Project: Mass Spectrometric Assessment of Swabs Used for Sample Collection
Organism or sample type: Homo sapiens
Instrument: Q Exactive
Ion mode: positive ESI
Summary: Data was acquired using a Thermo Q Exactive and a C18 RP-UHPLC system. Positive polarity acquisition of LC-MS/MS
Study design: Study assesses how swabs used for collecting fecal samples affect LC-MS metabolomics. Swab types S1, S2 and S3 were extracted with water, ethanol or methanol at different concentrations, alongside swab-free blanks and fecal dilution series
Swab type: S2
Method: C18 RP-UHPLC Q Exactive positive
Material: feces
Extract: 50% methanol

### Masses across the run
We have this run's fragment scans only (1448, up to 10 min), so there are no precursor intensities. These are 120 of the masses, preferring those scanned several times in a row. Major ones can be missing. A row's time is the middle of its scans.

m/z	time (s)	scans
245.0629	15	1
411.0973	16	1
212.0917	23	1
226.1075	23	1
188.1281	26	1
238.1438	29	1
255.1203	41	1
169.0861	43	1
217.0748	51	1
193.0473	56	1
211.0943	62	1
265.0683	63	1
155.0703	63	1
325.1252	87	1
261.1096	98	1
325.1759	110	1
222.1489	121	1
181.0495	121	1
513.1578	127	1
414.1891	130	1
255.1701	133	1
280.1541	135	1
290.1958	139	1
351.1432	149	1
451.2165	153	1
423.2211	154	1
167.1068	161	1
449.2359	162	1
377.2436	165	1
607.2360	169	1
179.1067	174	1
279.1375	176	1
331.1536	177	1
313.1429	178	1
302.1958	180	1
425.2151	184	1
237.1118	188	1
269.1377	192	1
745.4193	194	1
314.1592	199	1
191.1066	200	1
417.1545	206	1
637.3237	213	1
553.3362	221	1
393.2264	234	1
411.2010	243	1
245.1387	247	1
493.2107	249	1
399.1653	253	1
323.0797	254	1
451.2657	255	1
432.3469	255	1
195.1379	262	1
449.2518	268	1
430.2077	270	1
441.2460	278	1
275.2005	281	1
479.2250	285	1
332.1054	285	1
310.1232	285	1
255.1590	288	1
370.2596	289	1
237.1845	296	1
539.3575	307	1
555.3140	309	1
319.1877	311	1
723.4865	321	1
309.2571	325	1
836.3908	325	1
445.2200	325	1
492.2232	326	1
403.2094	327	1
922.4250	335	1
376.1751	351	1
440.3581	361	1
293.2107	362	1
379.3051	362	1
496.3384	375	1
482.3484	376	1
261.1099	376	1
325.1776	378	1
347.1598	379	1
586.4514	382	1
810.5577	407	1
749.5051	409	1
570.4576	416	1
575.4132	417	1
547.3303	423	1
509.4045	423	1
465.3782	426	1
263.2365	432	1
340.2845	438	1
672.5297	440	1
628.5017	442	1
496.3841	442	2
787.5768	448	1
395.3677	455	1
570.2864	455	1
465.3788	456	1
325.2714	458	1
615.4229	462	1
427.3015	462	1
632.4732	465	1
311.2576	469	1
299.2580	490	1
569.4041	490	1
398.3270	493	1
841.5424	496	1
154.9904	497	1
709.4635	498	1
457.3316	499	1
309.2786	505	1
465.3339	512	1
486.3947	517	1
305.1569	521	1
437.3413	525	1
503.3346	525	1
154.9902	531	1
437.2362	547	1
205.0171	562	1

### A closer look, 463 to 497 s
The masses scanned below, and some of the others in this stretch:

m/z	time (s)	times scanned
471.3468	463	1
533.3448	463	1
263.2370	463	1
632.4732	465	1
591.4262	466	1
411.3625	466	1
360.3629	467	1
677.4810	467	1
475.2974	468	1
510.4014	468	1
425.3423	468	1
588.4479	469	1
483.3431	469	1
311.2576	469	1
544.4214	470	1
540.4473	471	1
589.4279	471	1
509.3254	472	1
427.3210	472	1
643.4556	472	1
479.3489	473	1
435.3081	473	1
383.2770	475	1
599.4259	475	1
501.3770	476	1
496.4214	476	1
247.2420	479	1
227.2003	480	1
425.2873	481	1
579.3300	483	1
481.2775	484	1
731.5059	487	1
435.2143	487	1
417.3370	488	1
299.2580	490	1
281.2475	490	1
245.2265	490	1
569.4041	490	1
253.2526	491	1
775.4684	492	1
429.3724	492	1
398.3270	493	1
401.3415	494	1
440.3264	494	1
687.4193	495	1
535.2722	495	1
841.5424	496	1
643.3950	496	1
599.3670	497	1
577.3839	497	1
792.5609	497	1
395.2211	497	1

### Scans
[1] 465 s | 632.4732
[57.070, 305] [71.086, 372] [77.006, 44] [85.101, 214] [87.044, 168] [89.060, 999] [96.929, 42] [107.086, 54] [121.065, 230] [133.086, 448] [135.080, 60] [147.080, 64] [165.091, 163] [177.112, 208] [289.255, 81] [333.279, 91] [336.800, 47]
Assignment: Level 3: related to the [M+NH4]+ ion of Nonoxynol-9, CCCCCCCCCc1ccc(OCCOCCOCCOCCOCCOCCOCCOCCOCCO)cc1, with +CH2 -O (-1.9793 Da). Formula C34H62O9, [M+NH4]+. The formula is firmer than the structure.
Peak formulas, by exact mass:
  57.070 = C4H9+
  71.086 = C5H11+
  85.101 = C6H13+
  87.044 = C4H7O2+
  121.065 = C8H9O+
  135.080 = C9H11O+
  147.080 = C10H11O+
  165.091 = C10H13O2+
  333.279 = C22H37O2+

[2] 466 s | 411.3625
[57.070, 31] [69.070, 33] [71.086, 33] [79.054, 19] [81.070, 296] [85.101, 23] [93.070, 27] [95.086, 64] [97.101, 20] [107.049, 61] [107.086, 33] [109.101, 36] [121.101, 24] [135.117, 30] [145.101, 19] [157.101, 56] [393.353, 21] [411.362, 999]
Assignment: Ion formula C29H47O+; adduct and structure open. Estimated probability 1.00. Class: Steroids and steroid derivatives.
Peak formulas, by exact mass:
  57.070 = C4H9+
  69.070 = C5H9+
  71.086 = C5H11+
  79.054 = C6H7+
  81.070 = C6H9+
  85.101 = C6H13+
  93.070 = C7H9+
  95.086 = C7H11+
  97.101 = C7H13+
  107.049 = C7H7O+
  107.086 = C8H11+
  109.101 = C8H13+
  121.101 = C9H13+
  135.117 = C10H15+
  145.101 = C11H13+
  157.101 = C12H13+
  393.353 = C29H45+ (H2O lost)
  411.362 = C29H47O+ (precursor)

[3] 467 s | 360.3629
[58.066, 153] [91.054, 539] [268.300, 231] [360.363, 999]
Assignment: Cetalkonium, CCCCCCCCCCCCCCCC[N+](C)(C)Cc1ccccc1 or a close isomer (C25H46N, [M]+). Estimated probability 0.97. Class: Benzene and substituted derivatives.
Peak formulas, by exact mass:
  58.066 = C3H8N+
  91.054 = C7H7+
  268.300 = C18H38N+ (C7H8 lost)
  360.363 = C25H46N+ (precursor)

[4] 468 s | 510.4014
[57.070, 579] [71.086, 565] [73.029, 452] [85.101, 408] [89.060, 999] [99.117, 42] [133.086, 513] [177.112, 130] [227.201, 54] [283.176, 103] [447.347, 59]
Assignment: Likely formula C26H52O8 ([M+NH4]+, ion C26H56NO8+). Estimated probability 0.96. Class: Carboxylic acids and derivatives.
Peak formulas, by exact mass:
  57.070 = C4H9+
  71.086 = C5H11+
  73.029 = C3H5O2+
  85.101 = C6H13+
  89.060 = C4H9O2+
  99.117 = C7H15+
  133.086 = C6H13O3+
  177.112 = C8H17O4+
  227.201 = C14H27O2+
  283.176 = C12H27O7+
Possible structures for C26H52O8 [M+NH4]+ (probability):
  0.05 CCCCCCCCCCCCCOCCOCCOCCOCCOCCOCCOC=O (in silico)
  0.05 CCCCCCCCCCCCCC(=O)OCCOCCOCCOCCOCCOCCO
  0.90 something else

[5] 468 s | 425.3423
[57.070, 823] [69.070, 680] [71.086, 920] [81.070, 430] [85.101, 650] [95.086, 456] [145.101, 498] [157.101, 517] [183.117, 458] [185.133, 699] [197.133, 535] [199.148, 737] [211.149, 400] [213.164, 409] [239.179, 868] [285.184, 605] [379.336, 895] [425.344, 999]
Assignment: Ion formula C29H45O2+; adduct and structure open. Estimated probability 0.93.
Peak formulas, by exact mass:
  57.070 = C4H9+
  69.070 = C5H9+
  71.086 = C5H11+
  81.070 = C6H9+
  85.101 = C6H13+
  95.086 = C7H11+
  145.101 = C11H13+
  157.101 = C12H13+
  183.117 = C14H15+
  185.133 = C14H17+
  197.133 = C15H17+
  199.148 = C15H19+
  213.164 = C16H21+
  239.179 = C18H23+
  285.184 = C19H25O2+
  379.336 = C28H43+ (CH2O2 lost)
  425.344 = C29H45O2+ (precursor)

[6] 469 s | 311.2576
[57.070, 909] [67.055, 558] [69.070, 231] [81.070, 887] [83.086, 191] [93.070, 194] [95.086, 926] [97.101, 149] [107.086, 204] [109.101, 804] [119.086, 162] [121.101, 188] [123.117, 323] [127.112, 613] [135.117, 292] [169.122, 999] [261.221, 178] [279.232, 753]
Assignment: Ion formula C19H35O3+; adduct and structure open. Estimated probability 1.00. Class: Fatty Acyls.
Peak formulas, by exact mass:
  57.070 = C4H9+
  67.055 = C5H7+
  69.070 = C5H9+
  81.070 = C6H9+
  83.086 = C6H11+
  93.070 = C7H9+
  95.086 = C7H11+
  97.101 = C7H13+
  107.086 = C8H11+
  109.101 = C8H13+
  119.086 = C9H11+
  121.101 = C9H13+
  123.117 = C9H15+
  127.112 = C8H15O+
  135.117 = C10H15+
  169.122 = C10H17O2+
  261.221 = C18H29O+
  279.232 = C18H31O2+ (CH4O lost)

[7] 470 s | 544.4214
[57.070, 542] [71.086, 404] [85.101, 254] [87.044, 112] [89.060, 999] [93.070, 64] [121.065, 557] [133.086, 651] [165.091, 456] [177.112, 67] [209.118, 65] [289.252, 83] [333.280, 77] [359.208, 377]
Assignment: Likely formula C30H54O7 ([M+NH4]+, ion C30H58NO7+). Estimated probability 0.98. Class: Benzene and substituted derivatives.
Peak formulas, by exact mass:
  57.070 = C4H9+
  71.086 = C5H11+
  85.101 = C6H13+
  87.044 = C4H7O2+
  93.070 = C7H9+
  121.065 = C8H9O+
  165.091 = C10H13O2+
  209.118 = C12H17O3+
  289.252 = C20H33O+
  359.208 = C18H31O7+

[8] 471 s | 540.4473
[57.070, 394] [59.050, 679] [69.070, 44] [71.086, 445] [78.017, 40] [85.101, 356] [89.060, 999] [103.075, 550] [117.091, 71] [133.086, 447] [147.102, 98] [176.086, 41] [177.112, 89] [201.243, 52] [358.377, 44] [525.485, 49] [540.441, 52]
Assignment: Tentatively CCCCCCCCCCCCCCOCCOCCOCCOCCOCCOCCOCCO or a related isomer (C28H58O8, [M+NH4]+). Estimated probability 0.52. Class: Organooxygen compounds.
Peak formulas, by exact mass:
  57.070 = C4H9+
  59.050 = C3H7O+
  69.070 = C5H9+
  71.086 = C5H11+
  85.101 = C6H13+
  103.075 = C5H11O2+
  117.091 = C6H13O2+
  147.102 = C7H15O3+
Possible structures for C28H58O8 [M+NH4]+ (probability):
  0.29 CCCCCCCCCCCCCCOCCOCCOCCOCCOCCOCCOCCO
  0.17 CCCCCCCCCCCCOCC(C)OCC(C)OCCOCCOCCOCCOCCO
  0.10 CCCCCCCCCCCCCOCC(C)OCCOCCOCCOCCOCCOCCO
  0.44 something else

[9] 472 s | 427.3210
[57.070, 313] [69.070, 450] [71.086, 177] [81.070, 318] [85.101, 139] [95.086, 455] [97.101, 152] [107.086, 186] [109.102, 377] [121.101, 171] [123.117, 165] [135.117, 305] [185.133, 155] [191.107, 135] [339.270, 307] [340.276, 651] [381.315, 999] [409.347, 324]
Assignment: Best ion formula, uncertain: C28H43O3+. Estimated probability 0.83.
Peak formulas, by exact mass:
  57.070 = C4H9+
  69.070 = C5H9+
  71.086 = C5H11+
  81.070 = C6H9+
  85.101 = C6H13+
  95.086 = C7H11+
  97.101 = C7H13+
  107.086 = C8H11+
  109.102 = C8H13+
  121.101 = C9H13+
  123.117 = C9H15+
  135.117 = C10H15+
  185.133 = C14H17+
  191.107 = C12H15O2+
  339.270 = C24H35O+ (C4H8O2 lost)
  340.276 = C24H36O+•
  381.315 = C27H41O+ (CH2O2 lost)

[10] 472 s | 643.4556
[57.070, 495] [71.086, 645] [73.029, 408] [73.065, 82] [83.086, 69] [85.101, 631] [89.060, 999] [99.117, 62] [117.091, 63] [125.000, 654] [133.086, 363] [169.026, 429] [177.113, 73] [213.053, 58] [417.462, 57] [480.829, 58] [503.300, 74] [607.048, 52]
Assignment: Best ion formula, uncertain: C32H68O10P+. Estimated probability 0.61.
Peak formulas, by exact mass:
  57.070 = C4H9+
  71.086 = C5H11+
  73.029 = C3H5O2+
  73.065 = C4H9O+
  83.086 = C6H11+
  85.101 = C6H13+
  89.060 = C4H9O2+
  99.117 = C7H15+
  117.091 = C6H13O2+
  125.000 = C2H6O4P+
  133.086 = C6H13O3+
  169.026 = C4H10O5P+
  177.113 = C8H17O4+
  213.053 = C6H14O6P+
  503.300 = C22H48O10P+
Possible structures for C32H67O10P [M+H]+ (probability):
  0.44 bis[2-[2-(2-decoxyethoxy)ethoxy]ethyl] hydrogen phosphate, CCCCCCCCCCOCCOCCOCCOP(=O)(O)OCCOCCOCCOCCCCCCCCCC
  0.56 something else

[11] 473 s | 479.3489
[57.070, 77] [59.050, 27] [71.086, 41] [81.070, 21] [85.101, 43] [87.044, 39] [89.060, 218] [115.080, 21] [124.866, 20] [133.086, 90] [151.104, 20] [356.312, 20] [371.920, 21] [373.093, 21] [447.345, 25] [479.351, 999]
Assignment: Tentatively Testosterone undecanoate, CCCCCCCCCCC(=O)OC1CCC2C3CCC4=CC(=O)CCC4(C)C3CCC12C or a related isomer (C30H48O3, [M+Na]+). Estimated probability 0.57.
Peak formulas, by exact mass:
  57.070 = C4H9+
  59.050 = C3H7O+
  71.086 = C5H11+
  81.070 = C6H9+
  85.101 = C6H13+
  87.044 = C4H7O2+
  479.351 = C30H48NaO3+ (precursor)

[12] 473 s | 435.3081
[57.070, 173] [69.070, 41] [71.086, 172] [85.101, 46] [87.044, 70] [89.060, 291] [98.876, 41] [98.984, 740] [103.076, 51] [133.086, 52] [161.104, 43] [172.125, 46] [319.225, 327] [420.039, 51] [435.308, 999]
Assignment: Best ion formula, uncertain: C24H44NaO5+. A better scan would help confirm this. Estimated probability 0.73.
Peak formulas, by exact mass:
  57.070 = C4H9+
  69.070 = C5H9+
  71.086 = C5H11+
  85.101 = C6H13+
  87.044 = C4H7O2+
  103.076 = C5H11O2+
  319.225 = C18H32NaO3+
  435.308 = C24H44NaO5+ (precursor)
Possible structures for C24H44O5 [M+Na]+ (probability):
  0.16 CCCCCC=CCC=CCCCCCCCC(=O)OCCOCCOCCO
  0.84 something else

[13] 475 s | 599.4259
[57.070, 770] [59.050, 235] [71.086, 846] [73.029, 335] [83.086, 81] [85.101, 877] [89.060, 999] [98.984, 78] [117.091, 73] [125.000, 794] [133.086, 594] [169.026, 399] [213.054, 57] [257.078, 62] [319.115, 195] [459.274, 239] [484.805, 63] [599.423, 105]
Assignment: Likely formula C30H63O9P ([M+H]+, ion C30H64O9P+). Estimated probability 0.80.
Peak formulas, by exact mass:
  57.070 = C4H9+
  59.050 = C3H7O+
  71.086 = C5H11+
  73.029 = C3H5O2+
  83.086 = C6H11+
  85.101 = C6H13+
  89.060 = C4H9O2+
  98.984 = H4O4P+
  117.091 = C6H13O2+
  125.000 = C2H6O4P+
  133.086 = C6H13O3+
  169.026 = C4H10O5P+
  257.078 = C8H18O7P+
  319.115 = C10H24O9P+
  599.423 = C30H64O9P+ (precursor)

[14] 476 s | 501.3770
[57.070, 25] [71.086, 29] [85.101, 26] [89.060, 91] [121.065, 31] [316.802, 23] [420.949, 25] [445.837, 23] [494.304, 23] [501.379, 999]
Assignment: Tentatively 3,6,9,12,15,18-Hexaoxadotriacontan-1-ol, CCCCCCCCCCCCCCOCCOCCOCCOCCOCCOCCO or a related isomer (C26H54O7, [M+Na]+). Estimated probability 0.59. Class: Organooxygen compounds. Another ion of the same compound would help confirm this.
Peak formulas, by exact mass:
  57.070 = C4H9+
  71.086 = C5H11+
  85.101 = C6H13+
  121.065 = C8H9O+
  501.379 = C26H54NaO7+ (precursor)

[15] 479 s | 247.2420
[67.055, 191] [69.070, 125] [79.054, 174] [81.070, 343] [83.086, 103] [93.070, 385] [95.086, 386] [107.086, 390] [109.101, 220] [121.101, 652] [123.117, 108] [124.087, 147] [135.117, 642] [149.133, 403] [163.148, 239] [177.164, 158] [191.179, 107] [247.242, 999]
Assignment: Ion formula C18H31+; adduct and structure open. Estimated probability 1.00.
Peak formulas, by exact mass:
  67.055 = C5H7+
  69.070 = C5H9+
  79.054 = C6H7+
  81.070 = C6H9+
  83.086 = C6H11+
  93.070 = C7H9+
  95.086 = C7H11+
  107.086 = C8H11+
  109.101 = C8H13+
  121.101 = C9H13+
  123.117 = C9H15+
  135.117 = C10H15+
  149.133 = C11H17+ (C7H14 lost)
  163.148 = C12H19+ (C6H12 lost)
  177.164 = C13H21+ (C5H10 lost)
  191.179 = C14H23+ (C4H8 lost)
  247.242 = C18H31+ (precursor)

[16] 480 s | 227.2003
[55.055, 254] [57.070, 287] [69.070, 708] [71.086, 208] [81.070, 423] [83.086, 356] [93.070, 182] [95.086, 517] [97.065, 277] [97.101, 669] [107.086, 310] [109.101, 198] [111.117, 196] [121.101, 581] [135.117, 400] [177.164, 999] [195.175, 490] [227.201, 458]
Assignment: Ion formula C14H27O2+; adduct and structure open. Estimated probability 1.00. Class: Fatty Acyls.
Peak formulas, by exact mass:
  55.055 = C4H7+
  57.070 = C4H9+
  69.070 = C5H9+
  71.086 = C5H11+
  81.070 = C6H9+
  83.086 = C6H11+
  93.070 = C7H9+
  95.086 = C7H11+
  97.065 = C6H9O+
  97.101 = C7H13+
  107.086 = C8H11+
  109.101 = C8H13+
  111.117 = C8H15+
  121.101 = C9H13+
  177.164 = C13H21+
  195.175 = C13H23O+ (CH4O lost)
  227.201 = C14H27O2+ (precursor)

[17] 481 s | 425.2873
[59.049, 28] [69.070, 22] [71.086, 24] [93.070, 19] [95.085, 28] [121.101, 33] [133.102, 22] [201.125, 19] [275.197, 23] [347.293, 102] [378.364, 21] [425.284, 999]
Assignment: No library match. Candidate ion formulas, none certain: C22H42NaO6+ 0.13. By mass alone: 121.101 C9H13+, 95.085 C7H11+, 93.070 C7H9+, 71.086 C5H11+, 69.070 C5H9+, 59.049 C3H7O+.

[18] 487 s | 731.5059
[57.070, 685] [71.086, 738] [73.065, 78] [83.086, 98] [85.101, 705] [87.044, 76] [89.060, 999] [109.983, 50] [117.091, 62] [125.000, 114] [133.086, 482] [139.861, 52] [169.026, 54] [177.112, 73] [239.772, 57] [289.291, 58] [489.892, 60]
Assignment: Tentatively CCCCCCCCCCOCCOCCOCCOCCOP(=O)(O)OCCOCCOCCOCCOCCCCCCCCCC or a related isomer (C36H75O12P, [M+H]+). Estimated probability 0.64.
Peak formulas, by exact mass:
  57.070 = C4H9+
  71.086 = C5H11+
  73.065 = C4H9O+
  83.086 = C6H11+
  85.101 = C6H13+
  87.044 = C4H7O2+
  89.060 = C4H9O2+
  117.091 = C6H13O2+
  125.000 = C2H6O4P+
  133.086 = C6H13O3+
  169.026 = C4H10O5P+
  177.112 = C8H17O4+

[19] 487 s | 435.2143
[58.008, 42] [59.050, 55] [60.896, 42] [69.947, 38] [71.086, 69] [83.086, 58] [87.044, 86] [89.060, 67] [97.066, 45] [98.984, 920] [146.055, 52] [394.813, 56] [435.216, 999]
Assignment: Best ion formula, uncertain: C20H36O8P+. Estimated probability 0.53.
Peak formulas, by exact mass:
  59.050 = C3H7O+
  71.086 = C5H11+
  83.086 = C6H11+
  87.044 = C4H7O2+
  89.060 = C4H9O2+
  98.984 = H4O4P+
  435.216 = C20H36O8P+ (precursor)

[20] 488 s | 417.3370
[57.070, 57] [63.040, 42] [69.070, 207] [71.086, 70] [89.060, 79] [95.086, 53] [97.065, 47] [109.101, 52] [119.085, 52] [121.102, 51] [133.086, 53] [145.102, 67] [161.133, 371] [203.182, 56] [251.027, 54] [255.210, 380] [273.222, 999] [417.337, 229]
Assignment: C27H44O3, [M+H]+: Tigogenin or an isomer (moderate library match). CC1CCC2(OC1)OC1CC3C4CCC5CC(O)CCC5(C)C4CCC3(C)C1C2C. Compound class: Lipids and lipid-like molecules / Prenol lipids.
Peak formulas, by exact mass:
  69.070 = C5H9+
  95.086 = C7H11+
  97.065 = C6H9O+
  109.101 = C8H13+
  121.102 = C9H13+
  145.102 = C11H13+
  161.133 = C12H17+
  255.210 = C19H27+
  273.222 = C19H29O+
  417.337 = C27H45O3+ (precursor)

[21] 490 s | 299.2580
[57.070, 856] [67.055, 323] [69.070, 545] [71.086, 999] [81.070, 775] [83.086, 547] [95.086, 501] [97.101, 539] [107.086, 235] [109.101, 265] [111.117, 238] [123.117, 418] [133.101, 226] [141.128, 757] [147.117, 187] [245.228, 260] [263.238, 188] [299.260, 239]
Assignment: Likely formula C18H34O3 ([M+H]+, ion C18H35O3+). Estimated probability 0.83. Class: Fatty Acyls.
Peak formulas, by exact mass:
  57.070 = C4H9+
  67.055 = C5H7+
  69.070 = C5H9+
  71.086 = C5H11+
  81.070 = C6H9+
  83.086 = C6H11+
  95.086 = C7H11+
  97.101 = C7H13+
  107.086 = C8H11+
  109.101 = C8H13+
  111.117 = C8H15+
  123.117 = C9H15+
  133.101 = C10H13+
  141.128 = C9H17O+
  147.117 = C11H15+
  245.228 = C18H29+ (3 H2O lost)
  263.238 = C18H31O+ (2 H2O lost)
  299.260 = C18H35O3+ (precursor)

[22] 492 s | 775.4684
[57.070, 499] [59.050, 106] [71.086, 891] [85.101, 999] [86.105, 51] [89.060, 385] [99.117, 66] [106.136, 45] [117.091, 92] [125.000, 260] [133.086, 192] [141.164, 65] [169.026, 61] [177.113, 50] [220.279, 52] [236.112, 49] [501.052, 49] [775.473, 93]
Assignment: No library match. No confident formula. By mass alone: 141.164 C10H21+, 133.086 C6H13O3+, 117.091 C6H13O2+, 99.117 C7H15+, 89.060 C4H9O2+, 85.101 C6H13+, 71.086 C5H11+, 59.050 C3H7O+, 57.070 C4H9+. Commonly read as 133.086 (polyethylene glycol unit), 89.060 (polyethylene glycol unit), though other structures fit.

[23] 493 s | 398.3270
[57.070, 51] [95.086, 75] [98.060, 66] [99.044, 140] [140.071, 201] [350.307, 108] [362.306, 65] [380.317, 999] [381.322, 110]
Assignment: Ion formula C23H44NO4+; adduct and structure open. Estimated probability 0.99.
Peak formulas, by exact mass:
  57.070 = C4H9+
  95.086 = C7H11+
  98.060 = C5H8NO+
  99.044 = C5H7O2+
  140.071 = C7H10NO2+
  350.307 = C22H40NO2+ (CH4O2 lost)
  362.306 = C23H40NO2+ (2 H2O lost)
  380.317 = C23H42NO3+ (H2O lost)

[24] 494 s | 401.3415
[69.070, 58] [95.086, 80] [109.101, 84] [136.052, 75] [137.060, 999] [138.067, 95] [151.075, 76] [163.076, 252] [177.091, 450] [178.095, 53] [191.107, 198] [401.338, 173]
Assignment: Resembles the [M+H]+ spectrum of delta-Tocopherol (Cc1cc(O)cc2c1OC(C)(CCCC(C)CCCC(C)CCCC(C)C)CC2, m/z 403.3571); the precursor differs by -H2. So [M+H]+ of C27H44O2. Most simply two fewer hydrogens (one more ring or double bond), position undetermined. The scaffold is a hypothesis.
Peak formulas, by exact mass:
  69.070 = C5H9+
  95.086 = C7H11+
  109.101 = C8H13+
  137.060 = C8H9O2+
  151.075 = C9H11O2+
  163.076 = C10H11O2+
  177.091 = C11H13O2+
  191.107 = C12H15O2+
  401.338 = C27H45O2+ (precursor)

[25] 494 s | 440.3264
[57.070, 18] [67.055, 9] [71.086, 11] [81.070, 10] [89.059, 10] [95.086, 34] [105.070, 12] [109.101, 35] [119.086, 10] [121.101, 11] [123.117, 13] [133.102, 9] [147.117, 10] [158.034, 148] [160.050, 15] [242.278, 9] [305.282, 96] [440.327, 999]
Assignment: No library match. No confident formula. By mass alone: 147.117 C11H15+, 133.102 C10H13+, 123.117 C9H15+, 121.101 C9H13+, 119.086 C9H11+, 109.101 C8H13+, 105.070 C8H9+, 95.086 C7H11+, 89.059 C4H9O2+, 81.070 C6H9+, 71.086 C5H11+, 67.055 C5H7+, 57.070 C4H9+.

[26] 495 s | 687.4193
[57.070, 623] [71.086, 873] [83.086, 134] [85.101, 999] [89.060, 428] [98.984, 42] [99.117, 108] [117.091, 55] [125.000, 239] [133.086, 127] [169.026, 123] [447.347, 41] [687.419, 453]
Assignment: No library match. No confident formula. By mass alone: 133.086 C6H13O3+, 117.091 C6H13O2+, 99.117 C7H15+, 89.060 C4H9O2+, 85.101 C6H13+, 83.086 C6H11+, 71.086 C5H11+, 57.070 C4H9+. Commonly read as 89.060 (polyethylene glycol unit), though other structures fit.

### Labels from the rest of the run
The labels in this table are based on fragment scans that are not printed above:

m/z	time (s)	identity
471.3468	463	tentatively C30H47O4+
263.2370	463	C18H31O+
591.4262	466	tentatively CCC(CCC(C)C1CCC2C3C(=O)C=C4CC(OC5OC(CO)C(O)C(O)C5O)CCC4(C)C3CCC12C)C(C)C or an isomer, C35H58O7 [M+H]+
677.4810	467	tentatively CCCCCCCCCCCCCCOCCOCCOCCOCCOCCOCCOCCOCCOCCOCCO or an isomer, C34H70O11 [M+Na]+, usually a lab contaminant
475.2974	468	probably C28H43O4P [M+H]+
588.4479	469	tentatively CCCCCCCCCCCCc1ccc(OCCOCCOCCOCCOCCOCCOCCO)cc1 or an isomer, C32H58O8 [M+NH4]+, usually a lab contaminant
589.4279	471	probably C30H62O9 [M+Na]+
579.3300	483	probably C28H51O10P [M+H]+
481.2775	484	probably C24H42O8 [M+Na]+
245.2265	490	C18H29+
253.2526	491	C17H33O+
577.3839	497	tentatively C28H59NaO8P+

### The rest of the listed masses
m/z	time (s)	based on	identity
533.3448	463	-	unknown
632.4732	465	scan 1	probably C34H62O9 [M+NH4]+
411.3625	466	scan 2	C29H47O+
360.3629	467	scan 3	Cetalkonium or an isomer, C25H46N [M]+, usually a lab contaminant
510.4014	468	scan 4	probably C26H52O8 [M+NH4]+
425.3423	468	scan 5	C29H45O2+
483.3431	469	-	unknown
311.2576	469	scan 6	C19H35O3+
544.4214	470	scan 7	probably C30H54O7 [M+NH4]+
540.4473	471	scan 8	tentatively CCCCCCCCCCCCCCOCCOCCOCCOCCOCCOCCOCCO or an isomer, C28H58O8 [M+NH4]+, usually a lab contaminant
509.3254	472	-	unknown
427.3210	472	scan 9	tentatively C28H43O3+
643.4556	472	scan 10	tentatively C32H68O10P+
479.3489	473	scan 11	tentatively Testosterone undecanoate or an isomer, C30H48O3 [M+Na]+
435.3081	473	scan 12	tentatively C24H44NaO5+
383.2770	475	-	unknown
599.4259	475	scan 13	probably C30H63O9P [M+H]+
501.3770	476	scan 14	tentatively 3,6,9,12,15,18-Hexaoxadotriacontan-1-ol or an isomer, C26H54O7 [M+Na]+, usually a lab contaminant
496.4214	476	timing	probably [M+NH4]+ of the molecule that gives 501.3770 (tentatively 3,6,9,12,15,18-Hexaoxadotriacontan-1-ol or an isomer), usually a lab contaminant
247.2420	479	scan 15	C18H31+
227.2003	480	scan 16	C14H27O2+
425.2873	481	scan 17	unknown
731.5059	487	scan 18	tentatively CCCCCCCCCCOCCOCCOCCOCCOP(=O)(O)OCCOCCOCCOCCOCCCCCCCCCC or an isomer, C36H75O12P [M+H]+, usually a lab contaminant
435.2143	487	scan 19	tentatively C20H36O8P+
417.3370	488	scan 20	tentatively Tigogenin or an isomer, C27H44O3 [M+H]+
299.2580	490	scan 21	probably C18H34O3 [M+H]+
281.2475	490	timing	probably [M+H-H2O]+ of the molecule that gives 299.2580 (C18H34O3)
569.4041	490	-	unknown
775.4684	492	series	probably an ethoxylated polymer, one of a series with steps of C2H4O
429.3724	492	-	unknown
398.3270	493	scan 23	C23H44NO4+
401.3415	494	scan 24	probably C27H44O2 [M+H]+
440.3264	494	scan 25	unknown
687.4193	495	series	probably an ethoxylated polymer, one of a series with steps of C2H4O
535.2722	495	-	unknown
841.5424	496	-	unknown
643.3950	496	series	probably an ethoxylated polymer, one of a series with steps of C2H4O
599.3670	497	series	probably an ethoxylated polymer, one of a series with steps of C2H4O
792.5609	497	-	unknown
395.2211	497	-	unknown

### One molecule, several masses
- At 476 s, 2 masses probably come from one molecule, tentatively 3,6,9,12,15,18-Hexaoxadotriacontan-1-ol or an isomer (C26H54O7), usually a lab contaminant: 501.3770 [M+Na]+ and 496.4214 [M+NH4]+.
- At 490 s, 2 masses probably come from one molecule, C18H34O3: 299.2580 [M+H]+ and 281.2475 [M+H-H2O]+.